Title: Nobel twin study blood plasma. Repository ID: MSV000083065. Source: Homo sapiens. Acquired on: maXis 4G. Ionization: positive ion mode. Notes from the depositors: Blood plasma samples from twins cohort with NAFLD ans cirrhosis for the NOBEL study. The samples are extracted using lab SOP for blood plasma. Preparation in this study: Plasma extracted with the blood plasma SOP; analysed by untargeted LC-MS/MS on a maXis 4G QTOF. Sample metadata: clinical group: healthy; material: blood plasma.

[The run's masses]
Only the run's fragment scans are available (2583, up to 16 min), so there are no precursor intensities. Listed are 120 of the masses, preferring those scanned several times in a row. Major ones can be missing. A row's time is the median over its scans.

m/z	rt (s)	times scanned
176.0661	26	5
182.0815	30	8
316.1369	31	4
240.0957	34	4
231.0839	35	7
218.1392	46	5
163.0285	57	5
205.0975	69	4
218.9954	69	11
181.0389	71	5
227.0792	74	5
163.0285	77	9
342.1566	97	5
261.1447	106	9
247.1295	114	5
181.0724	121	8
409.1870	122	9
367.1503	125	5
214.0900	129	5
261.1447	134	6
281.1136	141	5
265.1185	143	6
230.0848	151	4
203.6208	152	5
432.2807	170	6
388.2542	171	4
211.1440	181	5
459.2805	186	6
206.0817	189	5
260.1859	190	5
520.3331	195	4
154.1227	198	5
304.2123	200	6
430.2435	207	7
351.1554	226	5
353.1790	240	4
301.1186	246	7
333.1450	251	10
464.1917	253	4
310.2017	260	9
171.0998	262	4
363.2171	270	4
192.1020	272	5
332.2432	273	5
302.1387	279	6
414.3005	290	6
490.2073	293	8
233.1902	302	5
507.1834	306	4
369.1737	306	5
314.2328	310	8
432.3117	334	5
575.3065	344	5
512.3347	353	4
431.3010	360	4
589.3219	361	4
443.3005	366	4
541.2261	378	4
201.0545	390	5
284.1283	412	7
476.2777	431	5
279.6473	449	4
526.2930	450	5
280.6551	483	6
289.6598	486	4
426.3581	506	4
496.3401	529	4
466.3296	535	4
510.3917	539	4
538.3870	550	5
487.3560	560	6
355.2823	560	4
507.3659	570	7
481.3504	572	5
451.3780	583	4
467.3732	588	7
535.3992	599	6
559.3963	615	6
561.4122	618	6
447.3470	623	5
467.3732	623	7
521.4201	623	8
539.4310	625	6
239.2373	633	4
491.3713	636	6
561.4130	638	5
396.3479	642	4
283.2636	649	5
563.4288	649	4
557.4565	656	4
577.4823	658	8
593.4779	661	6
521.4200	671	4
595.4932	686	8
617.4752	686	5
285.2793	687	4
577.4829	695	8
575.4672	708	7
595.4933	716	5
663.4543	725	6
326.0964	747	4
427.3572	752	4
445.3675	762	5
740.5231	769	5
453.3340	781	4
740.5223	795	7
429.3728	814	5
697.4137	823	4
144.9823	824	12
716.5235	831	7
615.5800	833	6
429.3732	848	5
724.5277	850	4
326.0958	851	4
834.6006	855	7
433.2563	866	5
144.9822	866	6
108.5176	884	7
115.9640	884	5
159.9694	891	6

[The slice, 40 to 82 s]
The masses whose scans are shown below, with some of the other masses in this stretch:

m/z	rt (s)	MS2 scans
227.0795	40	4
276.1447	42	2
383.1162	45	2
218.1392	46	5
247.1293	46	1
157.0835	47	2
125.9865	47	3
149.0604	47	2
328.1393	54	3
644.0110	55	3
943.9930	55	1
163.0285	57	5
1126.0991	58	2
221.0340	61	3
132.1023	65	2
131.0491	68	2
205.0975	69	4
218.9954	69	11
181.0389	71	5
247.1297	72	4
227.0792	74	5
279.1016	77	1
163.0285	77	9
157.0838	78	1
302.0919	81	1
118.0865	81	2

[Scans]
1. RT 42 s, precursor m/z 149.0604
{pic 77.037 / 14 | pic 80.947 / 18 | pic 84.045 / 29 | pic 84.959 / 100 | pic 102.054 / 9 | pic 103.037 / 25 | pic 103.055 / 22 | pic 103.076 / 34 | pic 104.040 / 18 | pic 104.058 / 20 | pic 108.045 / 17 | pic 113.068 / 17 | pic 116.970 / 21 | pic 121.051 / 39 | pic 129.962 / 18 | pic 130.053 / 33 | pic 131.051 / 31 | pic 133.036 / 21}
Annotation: Composition C9H9O2+; not identified further. This scan alone may not settle the call. Some main peaks are unassigned, so the spectrum may be mixed.

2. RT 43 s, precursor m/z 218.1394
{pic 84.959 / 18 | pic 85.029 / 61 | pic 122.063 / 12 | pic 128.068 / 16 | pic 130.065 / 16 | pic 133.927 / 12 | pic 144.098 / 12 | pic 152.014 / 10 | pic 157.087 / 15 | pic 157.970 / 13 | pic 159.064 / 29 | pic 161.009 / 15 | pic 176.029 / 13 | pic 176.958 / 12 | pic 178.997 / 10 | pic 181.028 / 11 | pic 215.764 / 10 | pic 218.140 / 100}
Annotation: Composition C10H20NO4+; not identified further. This scan alone may not settle the call.

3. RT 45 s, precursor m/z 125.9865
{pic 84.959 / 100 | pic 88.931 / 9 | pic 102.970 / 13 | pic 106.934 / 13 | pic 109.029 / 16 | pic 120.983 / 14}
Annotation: Reads as calcium adduct ion (CaC3H4NO2+).

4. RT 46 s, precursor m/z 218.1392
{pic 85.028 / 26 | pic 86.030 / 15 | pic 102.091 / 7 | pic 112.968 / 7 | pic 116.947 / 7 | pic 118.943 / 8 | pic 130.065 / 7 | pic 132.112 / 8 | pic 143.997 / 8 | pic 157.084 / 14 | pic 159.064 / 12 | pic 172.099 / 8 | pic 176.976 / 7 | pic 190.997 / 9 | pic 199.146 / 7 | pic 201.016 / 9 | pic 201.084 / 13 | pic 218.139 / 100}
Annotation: Ion formula probably C10H20NO4+.

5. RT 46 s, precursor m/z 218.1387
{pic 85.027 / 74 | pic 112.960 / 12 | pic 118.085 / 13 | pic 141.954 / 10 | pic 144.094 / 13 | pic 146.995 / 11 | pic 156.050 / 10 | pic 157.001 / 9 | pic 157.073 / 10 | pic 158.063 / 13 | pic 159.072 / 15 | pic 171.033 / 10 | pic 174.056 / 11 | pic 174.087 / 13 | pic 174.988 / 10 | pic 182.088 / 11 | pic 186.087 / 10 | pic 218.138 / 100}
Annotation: Ion formula probably C10H20NO4+.

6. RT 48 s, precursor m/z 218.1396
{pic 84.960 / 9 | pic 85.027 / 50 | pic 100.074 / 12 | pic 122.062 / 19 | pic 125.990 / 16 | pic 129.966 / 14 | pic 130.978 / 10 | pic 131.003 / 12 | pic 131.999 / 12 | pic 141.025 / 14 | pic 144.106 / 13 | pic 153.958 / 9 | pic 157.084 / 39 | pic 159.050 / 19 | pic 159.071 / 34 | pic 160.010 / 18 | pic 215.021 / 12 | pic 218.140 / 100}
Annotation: Composition C10H20NO4+; not identified further. This scan alone may not settle the call. Some main peaks are unassigned, so the spectrum may be mixed.

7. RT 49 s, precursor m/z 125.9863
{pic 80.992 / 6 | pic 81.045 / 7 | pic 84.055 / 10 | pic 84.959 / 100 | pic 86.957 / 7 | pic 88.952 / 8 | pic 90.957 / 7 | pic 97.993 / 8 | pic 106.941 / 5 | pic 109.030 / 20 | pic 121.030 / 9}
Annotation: Likely inorganic or metal-containing ion. This scan alone may not settle the call.

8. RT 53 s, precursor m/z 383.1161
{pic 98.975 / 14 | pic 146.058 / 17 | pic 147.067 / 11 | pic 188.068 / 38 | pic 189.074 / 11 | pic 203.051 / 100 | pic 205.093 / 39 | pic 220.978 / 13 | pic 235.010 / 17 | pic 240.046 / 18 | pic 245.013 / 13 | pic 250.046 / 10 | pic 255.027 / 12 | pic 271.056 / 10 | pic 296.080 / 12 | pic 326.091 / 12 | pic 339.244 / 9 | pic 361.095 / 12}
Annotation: Composition C12H24NaO12+; not identified further. This scan alone may not settle the call.

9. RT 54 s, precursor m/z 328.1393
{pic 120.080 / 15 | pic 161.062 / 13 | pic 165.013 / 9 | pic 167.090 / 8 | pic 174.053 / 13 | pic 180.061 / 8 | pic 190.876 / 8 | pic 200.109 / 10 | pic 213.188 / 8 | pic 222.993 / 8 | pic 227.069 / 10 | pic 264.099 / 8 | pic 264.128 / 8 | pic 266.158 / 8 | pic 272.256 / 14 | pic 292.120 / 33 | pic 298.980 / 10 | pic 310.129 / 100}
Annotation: Ion formula probably C15H22NO7+.
Peak assignments: 120.080 C8H10N+; 310.129 C15H20NO6+ loss of H2O

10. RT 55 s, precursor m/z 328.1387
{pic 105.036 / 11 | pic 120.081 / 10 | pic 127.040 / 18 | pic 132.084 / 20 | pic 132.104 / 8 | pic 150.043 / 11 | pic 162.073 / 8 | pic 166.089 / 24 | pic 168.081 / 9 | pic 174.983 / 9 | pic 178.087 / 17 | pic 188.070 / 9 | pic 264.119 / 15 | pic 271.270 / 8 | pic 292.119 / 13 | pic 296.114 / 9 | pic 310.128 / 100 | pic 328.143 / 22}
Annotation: Ion formula probably C15H22NO7+.
Peak assignments: 120.081 C8H10N+; 127.040 C6H7O3+; 168.081 C12H10N+; 178.087 C10H12NO2+; 292.119 C15H18NO5+ loss of 2 H2O; 296.114 C14H18NO6+ loss of CH4O; 310.128 C15H20NO6+ loss of H2O; 328.143 C15H22NO7+ precursor

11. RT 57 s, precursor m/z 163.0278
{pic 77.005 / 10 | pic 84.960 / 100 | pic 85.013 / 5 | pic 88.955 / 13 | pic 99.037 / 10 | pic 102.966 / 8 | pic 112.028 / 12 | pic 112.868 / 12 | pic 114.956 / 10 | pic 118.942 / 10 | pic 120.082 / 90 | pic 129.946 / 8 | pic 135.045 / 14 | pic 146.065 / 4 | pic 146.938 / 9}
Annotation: Likely inorganic or metal-containing ion. This scan alone may not settle the call.

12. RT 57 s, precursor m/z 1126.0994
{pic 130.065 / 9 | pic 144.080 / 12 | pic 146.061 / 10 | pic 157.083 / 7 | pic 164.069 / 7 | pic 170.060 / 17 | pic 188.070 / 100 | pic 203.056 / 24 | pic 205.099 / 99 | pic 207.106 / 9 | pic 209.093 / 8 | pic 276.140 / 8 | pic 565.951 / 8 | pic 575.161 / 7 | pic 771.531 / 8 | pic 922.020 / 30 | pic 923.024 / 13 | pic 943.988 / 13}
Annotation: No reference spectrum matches. No formula scored well. Small ions: 144.080 C10H10N+, 130.065 C9H8N+.

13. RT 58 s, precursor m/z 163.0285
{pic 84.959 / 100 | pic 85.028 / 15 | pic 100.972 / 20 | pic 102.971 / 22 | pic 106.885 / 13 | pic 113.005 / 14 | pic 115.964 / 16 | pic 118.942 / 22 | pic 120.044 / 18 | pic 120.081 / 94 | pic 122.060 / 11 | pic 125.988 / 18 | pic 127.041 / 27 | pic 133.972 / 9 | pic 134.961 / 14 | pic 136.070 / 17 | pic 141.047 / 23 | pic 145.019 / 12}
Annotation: Ion formula probably C11H3N2+. May be an in-source fragment. Some main peaks are unassigned, so the spectrum may be mixed.

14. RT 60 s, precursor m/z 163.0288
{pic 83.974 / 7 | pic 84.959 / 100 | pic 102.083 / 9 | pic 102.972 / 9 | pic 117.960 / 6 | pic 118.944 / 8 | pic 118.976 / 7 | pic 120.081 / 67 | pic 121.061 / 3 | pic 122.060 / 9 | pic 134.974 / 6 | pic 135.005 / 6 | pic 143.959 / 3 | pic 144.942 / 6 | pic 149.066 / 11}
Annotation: Likely inorganic or metal-containing ion.

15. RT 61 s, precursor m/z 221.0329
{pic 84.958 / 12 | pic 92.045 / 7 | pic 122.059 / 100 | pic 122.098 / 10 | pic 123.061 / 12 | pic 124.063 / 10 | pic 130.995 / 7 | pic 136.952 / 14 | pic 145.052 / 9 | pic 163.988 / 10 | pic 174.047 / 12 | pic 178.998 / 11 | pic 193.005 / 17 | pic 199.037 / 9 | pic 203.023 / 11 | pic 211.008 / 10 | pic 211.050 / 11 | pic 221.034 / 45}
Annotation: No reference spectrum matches. No formula scored well. Mass differences fit H2O to 203.023.

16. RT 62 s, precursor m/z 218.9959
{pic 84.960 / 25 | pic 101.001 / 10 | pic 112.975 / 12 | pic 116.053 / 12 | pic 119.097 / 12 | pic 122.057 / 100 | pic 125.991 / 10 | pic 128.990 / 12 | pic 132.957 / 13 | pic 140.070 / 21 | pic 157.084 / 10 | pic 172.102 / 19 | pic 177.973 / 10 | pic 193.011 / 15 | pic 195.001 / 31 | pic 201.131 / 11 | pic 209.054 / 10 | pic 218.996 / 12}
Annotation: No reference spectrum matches. No formula scored well.

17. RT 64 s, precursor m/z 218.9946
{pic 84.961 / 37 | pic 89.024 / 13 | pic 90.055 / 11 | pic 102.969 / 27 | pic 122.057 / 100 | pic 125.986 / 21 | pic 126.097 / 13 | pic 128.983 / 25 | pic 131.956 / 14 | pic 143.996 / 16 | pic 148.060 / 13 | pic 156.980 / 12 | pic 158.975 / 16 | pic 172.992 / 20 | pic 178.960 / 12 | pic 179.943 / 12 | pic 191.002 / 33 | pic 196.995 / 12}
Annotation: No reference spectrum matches. No formula scored well. Mass differences fit C2H4O2 to 158.975.

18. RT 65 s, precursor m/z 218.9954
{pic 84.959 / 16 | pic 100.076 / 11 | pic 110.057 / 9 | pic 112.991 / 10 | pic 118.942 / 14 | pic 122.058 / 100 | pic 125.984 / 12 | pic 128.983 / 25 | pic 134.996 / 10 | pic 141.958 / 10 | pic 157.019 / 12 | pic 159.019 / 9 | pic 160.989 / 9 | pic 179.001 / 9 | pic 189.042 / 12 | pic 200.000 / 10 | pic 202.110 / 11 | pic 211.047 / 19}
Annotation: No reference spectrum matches. No formula scored well.

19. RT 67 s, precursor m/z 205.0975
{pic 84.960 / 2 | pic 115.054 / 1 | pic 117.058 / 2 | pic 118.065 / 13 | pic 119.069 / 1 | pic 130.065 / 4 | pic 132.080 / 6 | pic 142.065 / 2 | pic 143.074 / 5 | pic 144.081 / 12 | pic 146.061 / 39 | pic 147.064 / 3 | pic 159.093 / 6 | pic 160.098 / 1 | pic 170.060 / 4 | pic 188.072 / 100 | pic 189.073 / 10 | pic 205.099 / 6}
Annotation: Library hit: Tryptophan; C11H12N2O2; [M+H]+; O=C(O)C(N)Cc1c[nH]c2ccccc12. The spectrum does not separate it from O=C(O)CNCc1c[nH]c2ccccc12.
Peak assignments: 115.054 C9H7+ loss of C2H6N2O2; 118.065 C8H8N+ loss of C3H5NO2; 130.065 C9H8N+ loss of C2H5NO2; 132.080 C9H10N+ loss of C2H3NO2; 142.065 C10H8N+ loss of CH5NO2; 144.081 C10H10N+ loss of CH3NO2; 146.061 C9H8NO+ loss of C2H5NO; 170.060 C11H8NO+ loss of H2O + NH3; 188.072 C11H10NO2+ loss of NH3; 205.099 C11H13N2O2+ precursor

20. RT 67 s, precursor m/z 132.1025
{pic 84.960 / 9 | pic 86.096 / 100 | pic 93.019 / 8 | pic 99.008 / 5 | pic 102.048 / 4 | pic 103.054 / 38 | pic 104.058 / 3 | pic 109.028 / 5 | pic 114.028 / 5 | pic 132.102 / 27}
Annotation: [M+H]+ of C6H13NO2; a weak lead is Leucine, CC(C)CC(N)C(=O)O or something close to it.
Peak assignments: 86.096 C5H12N+ loss of CH2O2; 132.102 C6H14NO2+ precursor

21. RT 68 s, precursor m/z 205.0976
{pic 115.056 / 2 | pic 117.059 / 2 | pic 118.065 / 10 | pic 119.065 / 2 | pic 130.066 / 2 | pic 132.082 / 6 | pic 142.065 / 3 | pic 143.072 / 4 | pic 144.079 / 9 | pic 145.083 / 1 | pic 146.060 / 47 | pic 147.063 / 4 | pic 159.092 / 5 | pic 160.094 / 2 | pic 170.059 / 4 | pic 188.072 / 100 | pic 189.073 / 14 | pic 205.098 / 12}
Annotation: Neutral formula C11H12N2O2 ([M+H]+); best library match Tryptophan, SMILES NC(Cc1c[nH]c2ccccc12)C(=O)O. Ambiguous: O=C(O)CNCc1c[nH]c2ccccc12 fits too.
Peak assignments: 118.065 C8H8N+ loss of C3H5NO2; 130.066 C9H8N+ loss of C2H5NO2; 132.082 C9H10N+ loss of C2H3NO2; 142.065 C10H8N+ loss of CH5NO2; 146.060 C9H8NO+ loss of C2H5NO; 159.092 C10H11N2+ loss of CH2O2; 188.072 C11H10NO2+ loss of NH3; 205.098 C11H13N2O2+ precursor

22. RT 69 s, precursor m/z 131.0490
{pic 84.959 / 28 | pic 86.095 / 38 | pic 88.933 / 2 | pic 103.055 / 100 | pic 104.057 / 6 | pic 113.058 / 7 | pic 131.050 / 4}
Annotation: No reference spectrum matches. No formula scored well. Mass differences fit CO to 103.055. Small ions: 103.055 C8H7+.

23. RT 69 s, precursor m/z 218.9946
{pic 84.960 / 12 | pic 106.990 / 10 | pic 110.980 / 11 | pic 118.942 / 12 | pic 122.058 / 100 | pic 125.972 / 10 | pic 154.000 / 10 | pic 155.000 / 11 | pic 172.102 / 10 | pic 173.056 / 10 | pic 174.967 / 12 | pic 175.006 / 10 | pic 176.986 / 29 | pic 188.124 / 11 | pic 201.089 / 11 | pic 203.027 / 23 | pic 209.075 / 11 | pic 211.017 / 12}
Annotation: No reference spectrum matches. No formula scored well.

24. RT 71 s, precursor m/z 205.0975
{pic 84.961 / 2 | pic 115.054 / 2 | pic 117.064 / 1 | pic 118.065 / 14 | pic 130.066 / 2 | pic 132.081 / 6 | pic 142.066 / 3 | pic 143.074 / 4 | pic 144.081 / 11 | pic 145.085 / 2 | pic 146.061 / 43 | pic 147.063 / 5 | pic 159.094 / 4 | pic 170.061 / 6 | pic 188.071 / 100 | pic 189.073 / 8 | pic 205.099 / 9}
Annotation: Level 2: Tryptophan | C11H12N2O2 | [M+H]+ | NC(Cc1c[nH]c2ccccc12)C(=O)O Ambiguous: O=C(O)CNCc1c[nH]c2ccccc12 fits too.
Peak assignments: 115.054 C9H7+ loss of C2H6N2O2; 118.065 C8H8N+ loss of C3H5NO2; 132.081 C9H10N+ loss of C2H3NO2; 142.066 C10H8N+ loss of CH5NO2; 144.081 C10H10N+ loss of CH3NO2; 146.061 C9H8NO+ loss of C2H5NO; 170.061 C11H8NO+ loss of H2O + NH3; 188.071 C11H10NO2+ loss of NH3; 205.099 C11H13N2O2+ precursor

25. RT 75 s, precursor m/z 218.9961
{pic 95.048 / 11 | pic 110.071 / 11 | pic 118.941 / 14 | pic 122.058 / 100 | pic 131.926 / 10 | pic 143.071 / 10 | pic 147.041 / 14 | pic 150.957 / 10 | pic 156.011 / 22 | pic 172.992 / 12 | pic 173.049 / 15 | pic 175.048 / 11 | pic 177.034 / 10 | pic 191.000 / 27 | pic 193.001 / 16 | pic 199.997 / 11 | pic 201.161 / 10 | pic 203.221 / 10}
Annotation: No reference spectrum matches. No formula scored well. Mass differences fit CO to 191.000, CH2O2 to 172.992.

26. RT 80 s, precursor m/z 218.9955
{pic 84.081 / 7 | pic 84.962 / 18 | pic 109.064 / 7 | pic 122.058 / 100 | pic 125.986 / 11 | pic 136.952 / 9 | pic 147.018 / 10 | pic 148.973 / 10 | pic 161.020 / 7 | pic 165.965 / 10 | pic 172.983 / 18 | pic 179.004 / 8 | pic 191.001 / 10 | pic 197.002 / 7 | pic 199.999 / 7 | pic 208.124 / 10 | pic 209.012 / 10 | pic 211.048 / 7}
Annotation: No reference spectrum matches. No formula scored well.

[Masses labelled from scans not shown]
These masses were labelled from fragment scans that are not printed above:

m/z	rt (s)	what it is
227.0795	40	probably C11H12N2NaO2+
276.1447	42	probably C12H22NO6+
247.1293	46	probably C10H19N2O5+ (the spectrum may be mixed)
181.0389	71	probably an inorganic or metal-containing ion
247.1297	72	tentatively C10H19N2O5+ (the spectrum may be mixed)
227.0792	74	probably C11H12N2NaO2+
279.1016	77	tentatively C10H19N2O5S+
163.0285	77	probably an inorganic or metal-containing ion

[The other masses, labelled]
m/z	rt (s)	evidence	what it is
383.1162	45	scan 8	probably C12H24NaO12+
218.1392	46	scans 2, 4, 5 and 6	probably C10H20NO4+
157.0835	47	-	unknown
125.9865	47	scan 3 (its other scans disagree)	probably a calcium adduct ion
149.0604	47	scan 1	probably C9H9O2+ (the spectrum may be mixed)
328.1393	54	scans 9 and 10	tentatively C15H22NO7+
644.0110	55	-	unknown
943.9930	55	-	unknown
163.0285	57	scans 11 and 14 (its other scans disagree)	probably an inorganic or metal-containing ion
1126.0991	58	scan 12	unknown
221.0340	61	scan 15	unknown
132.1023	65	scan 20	tentatively Leucine or an isomer, C6H13NO2 [M+H]+
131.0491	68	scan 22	unknown
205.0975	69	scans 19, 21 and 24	putatively Tryptophan or an isomer, C11H12N2O2 [M+H]+
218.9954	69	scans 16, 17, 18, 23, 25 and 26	unknown
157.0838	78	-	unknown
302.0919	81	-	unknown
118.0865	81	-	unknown